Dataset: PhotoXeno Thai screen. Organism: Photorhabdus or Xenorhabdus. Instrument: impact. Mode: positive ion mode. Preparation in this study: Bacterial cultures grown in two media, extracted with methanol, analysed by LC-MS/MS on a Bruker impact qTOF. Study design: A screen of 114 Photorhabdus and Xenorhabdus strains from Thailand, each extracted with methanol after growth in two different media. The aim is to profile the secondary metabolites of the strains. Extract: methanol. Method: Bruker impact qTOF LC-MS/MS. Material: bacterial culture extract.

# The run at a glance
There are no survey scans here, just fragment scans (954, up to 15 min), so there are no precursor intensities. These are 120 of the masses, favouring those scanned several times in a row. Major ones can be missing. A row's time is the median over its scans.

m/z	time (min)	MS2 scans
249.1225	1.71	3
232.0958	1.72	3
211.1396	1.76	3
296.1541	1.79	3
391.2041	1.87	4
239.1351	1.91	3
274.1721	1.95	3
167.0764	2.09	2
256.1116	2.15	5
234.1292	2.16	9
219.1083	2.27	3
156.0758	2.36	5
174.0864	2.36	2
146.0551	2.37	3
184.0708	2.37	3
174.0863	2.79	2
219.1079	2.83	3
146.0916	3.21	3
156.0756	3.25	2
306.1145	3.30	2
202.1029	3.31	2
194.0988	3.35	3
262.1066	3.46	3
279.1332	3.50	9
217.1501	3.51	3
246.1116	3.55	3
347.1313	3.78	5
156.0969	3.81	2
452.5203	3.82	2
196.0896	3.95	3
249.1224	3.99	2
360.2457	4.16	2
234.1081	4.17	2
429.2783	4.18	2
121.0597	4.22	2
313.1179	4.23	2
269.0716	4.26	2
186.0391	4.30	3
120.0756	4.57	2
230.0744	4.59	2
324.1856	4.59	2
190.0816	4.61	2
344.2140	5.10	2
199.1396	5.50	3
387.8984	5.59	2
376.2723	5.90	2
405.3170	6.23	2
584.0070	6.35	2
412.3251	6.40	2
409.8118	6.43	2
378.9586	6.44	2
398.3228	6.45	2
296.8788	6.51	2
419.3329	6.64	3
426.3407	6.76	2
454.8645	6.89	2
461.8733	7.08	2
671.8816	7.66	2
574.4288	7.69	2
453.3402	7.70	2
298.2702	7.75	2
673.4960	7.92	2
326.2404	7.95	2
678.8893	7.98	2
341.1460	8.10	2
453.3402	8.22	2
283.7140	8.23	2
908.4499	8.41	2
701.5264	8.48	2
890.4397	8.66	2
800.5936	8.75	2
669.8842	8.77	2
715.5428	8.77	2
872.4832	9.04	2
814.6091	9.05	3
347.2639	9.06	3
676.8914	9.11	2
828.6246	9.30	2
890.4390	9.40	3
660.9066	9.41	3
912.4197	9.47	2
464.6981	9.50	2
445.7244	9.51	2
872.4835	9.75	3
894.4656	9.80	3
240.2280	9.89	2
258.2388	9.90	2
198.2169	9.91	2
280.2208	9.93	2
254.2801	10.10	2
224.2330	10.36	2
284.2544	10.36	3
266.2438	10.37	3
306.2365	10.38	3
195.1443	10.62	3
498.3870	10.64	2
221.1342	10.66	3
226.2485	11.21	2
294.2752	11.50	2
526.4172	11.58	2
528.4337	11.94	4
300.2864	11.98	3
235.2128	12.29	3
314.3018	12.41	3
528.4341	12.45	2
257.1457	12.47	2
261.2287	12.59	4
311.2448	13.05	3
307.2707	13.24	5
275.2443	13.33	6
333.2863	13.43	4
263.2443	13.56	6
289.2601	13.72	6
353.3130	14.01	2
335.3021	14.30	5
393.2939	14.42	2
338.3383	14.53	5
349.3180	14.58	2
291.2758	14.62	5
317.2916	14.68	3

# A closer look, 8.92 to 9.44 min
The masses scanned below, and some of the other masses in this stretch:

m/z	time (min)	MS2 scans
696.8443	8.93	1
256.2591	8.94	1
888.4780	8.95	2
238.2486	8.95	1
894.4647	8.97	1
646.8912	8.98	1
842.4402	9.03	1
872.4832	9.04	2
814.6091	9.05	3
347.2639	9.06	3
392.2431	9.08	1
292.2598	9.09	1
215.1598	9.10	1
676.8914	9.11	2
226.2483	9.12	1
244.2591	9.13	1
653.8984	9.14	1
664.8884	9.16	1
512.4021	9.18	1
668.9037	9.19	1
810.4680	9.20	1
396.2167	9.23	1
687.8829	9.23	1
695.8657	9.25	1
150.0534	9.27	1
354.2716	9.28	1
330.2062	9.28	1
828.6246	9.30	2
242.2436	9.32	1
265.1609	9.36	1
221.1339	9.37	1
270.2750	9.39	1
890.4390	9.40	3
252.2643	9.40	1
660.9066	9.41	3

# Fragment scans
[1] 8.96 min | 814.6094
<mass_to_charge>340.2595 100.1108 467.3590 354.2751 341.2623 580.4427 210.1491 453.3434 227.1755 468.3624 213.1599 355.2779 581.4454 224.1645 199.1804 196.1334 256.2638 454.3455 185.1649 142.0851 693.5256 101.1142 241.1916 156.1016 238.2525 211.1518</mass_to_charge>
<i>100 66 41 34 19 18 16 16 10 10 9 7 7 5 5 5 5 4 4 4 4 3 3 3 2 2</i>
Best ion formula, uncertain: C45H80N7O6+. Confidence 0.54.
Peaks:
256.2638 C16H34NO+
224.1645 C13H22NO2+
213.1599 C11H21N2O2+
210.1491 C12H20NO2+
199.1804 C11H23N2O+
196.1334 C11H18NO2+
185.1649 C10H21N2O+
100.1108 C6H14N+

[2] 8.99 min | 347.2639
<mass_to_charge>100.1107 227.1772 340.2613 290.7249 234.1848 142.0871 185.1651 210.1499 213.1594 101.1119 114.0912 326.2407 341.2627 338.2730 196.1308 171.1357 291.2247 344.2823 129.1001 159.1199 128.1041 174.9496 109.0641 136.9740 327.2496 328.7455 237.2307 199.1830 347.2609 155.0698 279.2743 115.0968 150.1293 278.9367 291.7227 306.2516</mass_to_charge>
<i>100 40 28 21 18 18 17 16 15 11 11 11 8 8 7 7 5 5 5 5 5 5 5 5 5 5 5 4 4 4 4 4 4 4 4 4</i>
Fragments with one fitting formula: 142.0871 C7H12NO2+, 100.1107 C6H14N+.

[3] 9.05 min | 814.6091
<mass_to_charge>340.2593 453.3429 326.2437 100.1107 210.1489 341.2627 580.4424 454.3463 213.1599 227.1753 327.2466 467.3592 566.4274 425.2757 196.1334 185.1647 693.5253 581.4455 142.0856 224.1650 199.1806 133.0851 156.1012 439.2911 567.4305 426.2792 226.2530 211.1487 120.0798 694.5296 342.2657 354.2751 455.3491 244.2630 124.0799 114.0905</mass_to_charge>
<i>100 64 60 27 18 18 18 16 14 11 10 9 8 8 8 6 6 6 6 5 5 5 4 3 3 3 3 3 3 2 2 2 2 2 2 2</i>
Best ion formula, uncertain: C45H80N7O6+. Confidence 0.51.
Peaks:
227.1753 C12H23N2O2+
224.1650 C13H22NO2+
213.1599 C11H21N2O2+
210.1489 C12H20NO2+
199.1806 C11H23N2O+
196.1334 C11H18NO2+
185.1647 C10H21N2O+
142.0856 C7H12NO2+
100.1107 C6H14N+

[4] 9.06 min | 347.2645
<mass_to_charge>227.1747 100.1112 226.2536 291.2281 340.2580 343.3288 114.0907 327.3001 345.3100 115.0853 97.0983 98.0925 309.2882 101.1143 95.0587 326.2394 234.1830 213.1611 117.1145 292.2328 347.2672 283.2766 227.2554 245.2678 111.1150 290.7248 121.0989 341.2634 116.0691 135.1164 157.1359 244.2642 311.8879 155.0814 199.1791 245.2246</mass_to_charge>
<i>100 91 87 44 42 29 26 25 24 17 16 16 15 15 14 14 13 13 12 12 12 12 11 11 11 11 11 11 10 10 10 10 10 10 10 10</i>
Fragments with one fitting formula: 117.1145 C4H13N4+, 116.0691 C5H10NO2+, 115.0853 C5H11N2O+, 111.1150 C8H15+, 100.1112 C6H14N+. Ranked ion formulas (unconfirmed): C21H35N2O2+ 0.08.

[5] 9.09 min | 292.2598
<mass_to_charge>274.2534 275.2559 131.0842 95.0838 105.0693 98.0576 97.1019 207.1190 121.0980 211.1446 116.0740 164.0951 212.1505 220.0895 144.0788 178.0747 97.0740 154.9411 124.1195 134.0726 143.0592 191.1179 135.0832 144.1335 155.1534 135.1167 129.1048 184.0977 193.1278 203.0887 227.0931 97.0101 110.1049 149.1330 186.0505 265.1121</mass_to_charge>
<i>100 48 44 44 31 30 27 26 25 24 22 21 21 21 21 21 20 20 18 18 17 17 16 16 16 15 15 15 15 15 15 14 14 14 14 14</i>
Best ion formula, uncertain: C19H34NO+. Some main peaks are unassigned, so the spectrum may be mixed.

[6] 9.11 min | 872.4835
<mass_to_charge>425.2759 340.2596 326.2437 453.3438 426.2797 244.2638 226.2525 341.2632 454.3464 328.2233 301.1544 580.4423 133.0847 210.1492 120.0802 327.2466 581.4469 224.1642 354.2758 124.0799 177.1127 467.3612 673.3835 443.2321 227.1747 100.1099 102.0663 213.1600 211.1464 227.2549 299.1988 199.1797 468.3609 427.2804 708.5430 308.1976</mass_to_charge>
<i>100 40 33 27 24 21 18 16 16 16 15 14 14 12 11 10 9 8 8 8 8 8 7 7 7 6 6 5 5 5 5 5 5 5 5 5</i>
Ion C47H66N7O9+, likely [M+H]+ of C47H65N7O9; structure open. Confidence 0.89. Class: Peptidomimetics. A better scan would help confirm this.
Peaks:
244.2638 C15H34NO+
227.1747 C12H23N2O2+
226.2525 C15H32N+
224.1642 C13H22NO2+
211.1464 C16H19+
210.1492 C12H20NO2+
199.1797 C11H23N2O+
120.0802 C8H10N+
102.0663 C3H8N3O+
100.1099 C6H14N+

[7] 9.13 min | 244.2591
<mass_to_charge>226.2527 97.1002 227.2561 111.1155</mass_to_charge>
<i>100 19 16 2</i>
Ion C15H34NO+, likely [M+H]+ of C15H33NO; structure open. A better scan would help confirm this. Confidence 0.73.
Peaks:
226.2527 C15H32N+ (loss of H2O)
97.1002 C7H13+

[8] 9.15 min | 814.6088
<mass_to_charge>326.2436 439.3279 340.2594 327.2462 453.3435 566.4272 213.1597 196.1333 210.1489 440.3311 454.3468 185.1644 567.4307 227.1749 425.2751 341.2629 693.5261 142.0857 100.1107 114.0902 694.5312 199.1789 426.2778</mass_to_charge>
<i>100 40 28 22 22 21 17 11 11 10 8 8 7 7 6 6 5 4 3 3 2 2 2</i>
Best ion formula, uncertain: C45H80N7O6+. Confidence 0.51.
Peaks:
227.1749 C12H23N2O2+
213.1597 C11H21N2O2+
210.1489 C12H20NO2+
196.1333 C11H18NO2+
185.1644 C10H21N2O+
142.0857 C7H12NO2+

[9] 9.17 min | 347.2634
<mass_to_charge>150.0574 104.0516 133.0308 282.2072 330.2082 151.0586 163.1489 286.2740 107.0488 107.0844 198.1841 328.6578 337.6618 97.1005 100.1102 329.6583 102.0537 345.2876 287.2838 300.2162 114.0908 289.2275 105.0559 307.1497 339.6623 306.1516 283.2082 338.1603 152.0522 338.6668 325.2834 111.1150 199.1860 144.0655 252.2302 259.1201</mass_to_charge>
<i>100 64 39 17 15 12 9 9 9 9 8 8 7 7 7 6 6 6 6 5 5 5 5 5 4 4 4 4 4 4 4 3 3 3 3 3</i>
Fragments with one fitting formula: 102.0537 C4H8NO2+, 100.1102 C6H14N+, 97.1005 C7H13+.

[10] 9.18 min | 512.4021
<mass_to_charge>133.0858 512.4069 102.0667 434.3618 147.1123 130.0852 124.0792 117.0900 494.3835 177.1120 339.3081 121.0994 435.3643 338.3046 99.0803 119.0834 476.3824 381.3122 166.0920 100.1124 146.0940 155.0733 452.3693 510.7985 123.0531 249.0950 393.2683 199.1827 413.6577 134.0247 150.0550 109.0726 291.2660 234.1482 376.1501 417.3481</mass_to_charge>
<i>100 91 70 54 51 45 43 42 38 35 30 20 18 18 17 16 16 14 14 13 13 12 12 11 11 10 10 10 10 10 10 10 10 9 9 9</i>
Ion C28H54N3O5+, likely [M+H]+ of C28H53N3O5; structure open. A better scan would help confirm this. Confidence 0.73.
Peaks:
512.4069 precursor
476.3824 C28H50N3O3+ (loss of 2 H2O)
452.3693 C27H50NO4+ (loss of CH4N2O)
434.3618 C27H48NO3+ (loss of CH6N2O2)
417.3481 C26H45N2O2+
338.3046 C21H40NO2+
291.2660 C20H35O+
234.1482 C14H20NO2+
150.0550 C8H8NO2+
147.1123 C6H15N2O2+
146.0940 C10H12N+
134.0247 C7H4NO2+
130.0852 C6H12NO2+
123.0531 C6H7N2O+
121.0994 C9H13+
119.0834 C9H11+
117.0900 C6H13O2+
102.0667 C3H8N3O+
100.1124 C6H14N+
99.0803 C6H11O+

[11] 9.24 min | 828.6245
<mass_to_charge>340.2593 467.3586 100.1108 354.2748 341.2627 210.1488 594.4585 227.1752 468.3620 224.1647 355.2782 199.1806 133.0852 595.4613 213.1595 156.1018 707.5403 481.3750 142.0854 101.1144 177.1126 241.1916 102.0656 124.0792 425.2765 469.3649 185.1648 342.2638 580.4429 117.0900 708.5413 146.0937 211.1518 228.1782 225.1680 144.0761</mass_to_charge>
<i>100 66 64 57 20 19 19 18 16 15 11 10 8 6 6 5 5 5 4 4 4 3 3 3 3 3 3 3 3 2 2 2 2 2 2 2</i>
Best ion formula, uncertain: C46H82N7O6+. Confidence 0.51.
Peaks:
227.1752 C12H23N2O2+
224.1647 C13H22NO2+
213.1595 C11H21N2O2+
210.1488 C12H20NO2+
199.1806 C11H23N2O+
156.1018 C8H14NO2+
100.1108 C6H14N+

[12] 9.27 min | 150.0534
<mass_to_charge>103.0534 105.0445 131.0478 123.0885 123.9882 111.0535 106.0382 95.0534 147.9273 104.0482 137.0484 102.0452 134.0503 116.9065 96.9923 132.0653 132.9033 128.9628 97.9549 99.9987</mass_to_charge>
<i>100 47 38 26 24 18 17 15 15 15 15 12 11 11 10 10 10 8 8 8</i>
Best ion formula, uncertain: C8H8NO2+. Some main peaks are unassigned, so the spectrum may be mixed.

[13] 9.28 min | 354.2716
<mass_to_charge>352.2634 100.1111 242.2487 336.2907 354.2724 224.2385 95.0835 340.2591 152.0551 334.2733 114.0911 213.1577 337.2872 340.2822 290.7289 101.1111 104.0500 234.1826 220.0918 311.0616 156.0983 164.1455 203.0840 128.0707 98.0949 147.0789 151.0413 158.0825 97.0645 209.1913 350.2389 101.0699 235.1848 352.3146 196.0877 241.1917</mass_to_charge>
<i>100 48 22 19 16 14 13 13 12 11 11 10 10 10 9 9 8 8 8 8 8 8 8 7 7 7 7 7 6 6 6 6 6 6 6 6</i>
Fragments with one fitting formula: 101.0699 C4H9N2O+, 100.1111 C6H14N+, 98.0949 C6H12N+.

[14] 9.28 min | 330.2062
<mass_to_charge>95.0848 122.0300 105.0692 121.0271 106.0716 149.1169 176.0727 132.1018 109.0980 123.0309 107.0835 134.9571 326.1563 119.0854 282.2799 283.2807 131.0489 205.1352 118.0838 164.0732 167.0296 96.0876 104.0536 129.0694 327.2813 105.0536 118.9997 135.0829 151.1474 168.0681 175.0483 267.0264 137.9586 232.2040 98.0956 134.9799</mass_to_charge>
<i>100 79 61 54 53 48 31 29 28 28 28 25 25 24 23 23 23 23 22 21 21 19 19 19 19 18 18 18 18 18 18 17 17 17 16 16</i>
Best ion formula, uncertain: C17H32NO3S+. Another ion of the same compound would help confirm this. Confidence 0.88.
Peaks:
232.2040 C16H26N+
176.0727 C7H14NO2S+
168.0681 C5H14NO3S+
164.0732 C6H14NO2S+
151.1474 C11H19+
149.1169 C7H17O3+
135.0829 C6H15OS+
132.1018 C6H14NO2+
131.0489 C9H7O+
129.0694 C10H9+
121.0271 C7H5O2+
119.0854 C9H11+
118.0838 C5H12NO2+
107.0835 C8H11+
105.0692 C8H9+
105.0536 C4H9O3+
104.0536 C4H10NS+
98.0956 C6H12N+
95.0848 C7H11+

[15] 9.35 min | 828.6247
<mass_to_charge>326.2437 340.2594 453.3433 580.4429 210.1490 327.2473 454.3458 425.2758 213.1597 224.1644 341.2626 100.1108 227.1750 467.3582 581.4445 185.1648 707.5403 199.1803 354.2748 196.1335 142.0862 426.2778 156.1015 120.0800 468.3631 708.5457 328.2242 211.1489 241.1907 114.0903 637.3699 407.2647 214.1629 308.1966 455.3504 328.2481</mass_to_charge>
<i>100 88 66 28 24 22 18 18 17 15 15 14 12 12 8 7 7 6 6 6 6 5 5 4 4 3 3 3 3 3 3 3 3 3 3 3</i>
Best ion formula, uncertain: C46H82N7O6+. Confidence 0.51.
Peaks:
227.1750 C12H23N2O2+
224.1644 C13H22NO2+
213.1597 C11H21N2O2+
210.1490 C12H20NO2+
199.1803 C11H23N2O+
196.1335 C11H18NO2+
185.1648 C10H21N2O+
156.1015 C8H14NO2+
142.0862 C7H12NO2+
100.1108 C6H14N+

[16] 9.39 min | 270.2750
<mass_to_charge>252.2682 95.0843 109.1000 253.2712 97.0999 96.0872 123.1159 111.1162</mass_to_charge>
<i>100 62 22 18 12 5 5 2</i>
Best ion formula, uncertain: C17H36NO+. A better scan would help confirm this. Confidence 0.74.
Peaks:
252.2682 C17H34N+ (loss of H2O)
123.1159 C9H15+
109.1000 C8H13+
97.0999 C7H13+
95.0843 C7H11+

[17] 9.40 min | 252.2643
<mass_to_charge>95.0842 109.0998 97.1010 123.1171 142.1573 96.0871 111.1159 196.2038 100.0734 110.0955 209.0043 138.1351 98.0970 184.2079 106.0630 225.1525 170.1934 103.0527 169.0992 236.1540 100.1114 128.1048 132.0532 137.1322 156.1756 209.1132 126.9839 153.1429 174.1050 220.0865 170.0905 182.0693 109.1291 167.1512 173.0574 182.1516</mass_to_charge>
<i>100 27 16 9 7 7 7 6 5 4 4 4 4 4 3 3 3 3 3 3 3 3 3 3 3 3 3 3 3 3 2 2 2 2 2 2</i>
Fragments with one fitting formula: 142.1573 C9H20N+. Ranked ion formulas (unconfirmed): C17H34N+ 0.40.

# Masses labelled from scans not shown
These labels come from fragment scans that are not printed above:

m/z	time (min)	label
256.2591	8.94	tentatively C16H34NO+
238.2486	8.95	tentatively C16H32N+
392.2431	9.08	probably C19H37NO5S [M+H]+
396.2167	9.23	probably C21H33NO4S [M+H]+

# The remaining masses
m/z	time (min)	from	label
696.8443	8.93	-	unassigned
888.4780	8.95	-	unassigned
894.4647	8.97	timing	probably [M+Na]+ of the molecule that gives 872.4832 (C47H65N7O9)
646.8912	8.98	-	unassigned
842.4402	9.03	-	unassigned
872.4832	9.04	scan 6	probably C47H65N7O9 [M+H]+
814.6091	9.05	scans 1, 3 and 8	tentatively C45H80N7O6+
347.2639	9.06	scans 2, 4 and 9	unassigned
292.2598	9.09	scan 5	tentatively C19H34NO+ (the spectrum may be mixed)
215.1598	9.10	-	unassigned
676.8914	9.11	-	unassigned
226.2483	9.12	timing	probably [M+H-H2O]+ of the molecule that gives 244.2591 (C15H33NO)
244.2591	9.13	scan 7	probably C15H33NO [M+H]+
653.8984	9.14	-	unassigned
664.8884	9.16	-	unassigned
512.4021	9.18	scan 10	probably C28H53N3O5 [M+H]+
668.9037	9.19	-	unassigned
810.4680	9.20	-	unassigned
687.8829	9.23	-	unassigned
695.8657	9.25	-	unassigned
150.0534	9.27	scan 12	tentatively C8H8NO2+ (the spectrum may be mixed)
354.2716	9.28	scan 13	unassigned
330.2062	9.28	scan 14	tentatively C17H32NO3S+
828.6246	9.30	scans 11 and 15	tentatively C46H82N7O6+
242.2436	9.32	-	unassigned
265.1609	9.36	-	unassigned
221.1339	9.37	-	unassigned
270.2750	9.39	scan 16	tentatively C17H36NO+
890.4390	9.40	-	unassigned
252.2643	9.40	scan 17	unassigned
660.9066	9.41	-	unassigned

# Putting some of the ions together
- At 9.04 min, 2 masses probably come from one molecule, C47H65N7O9: 872.4832 [M+H]+ and 894.4647 [M+Na]+.
- At 9.13 min, 2 masses probably come from one molecule, C15H33NO: 244.2591 [M+H]+ and 226.2483 [M+H-H2O]+.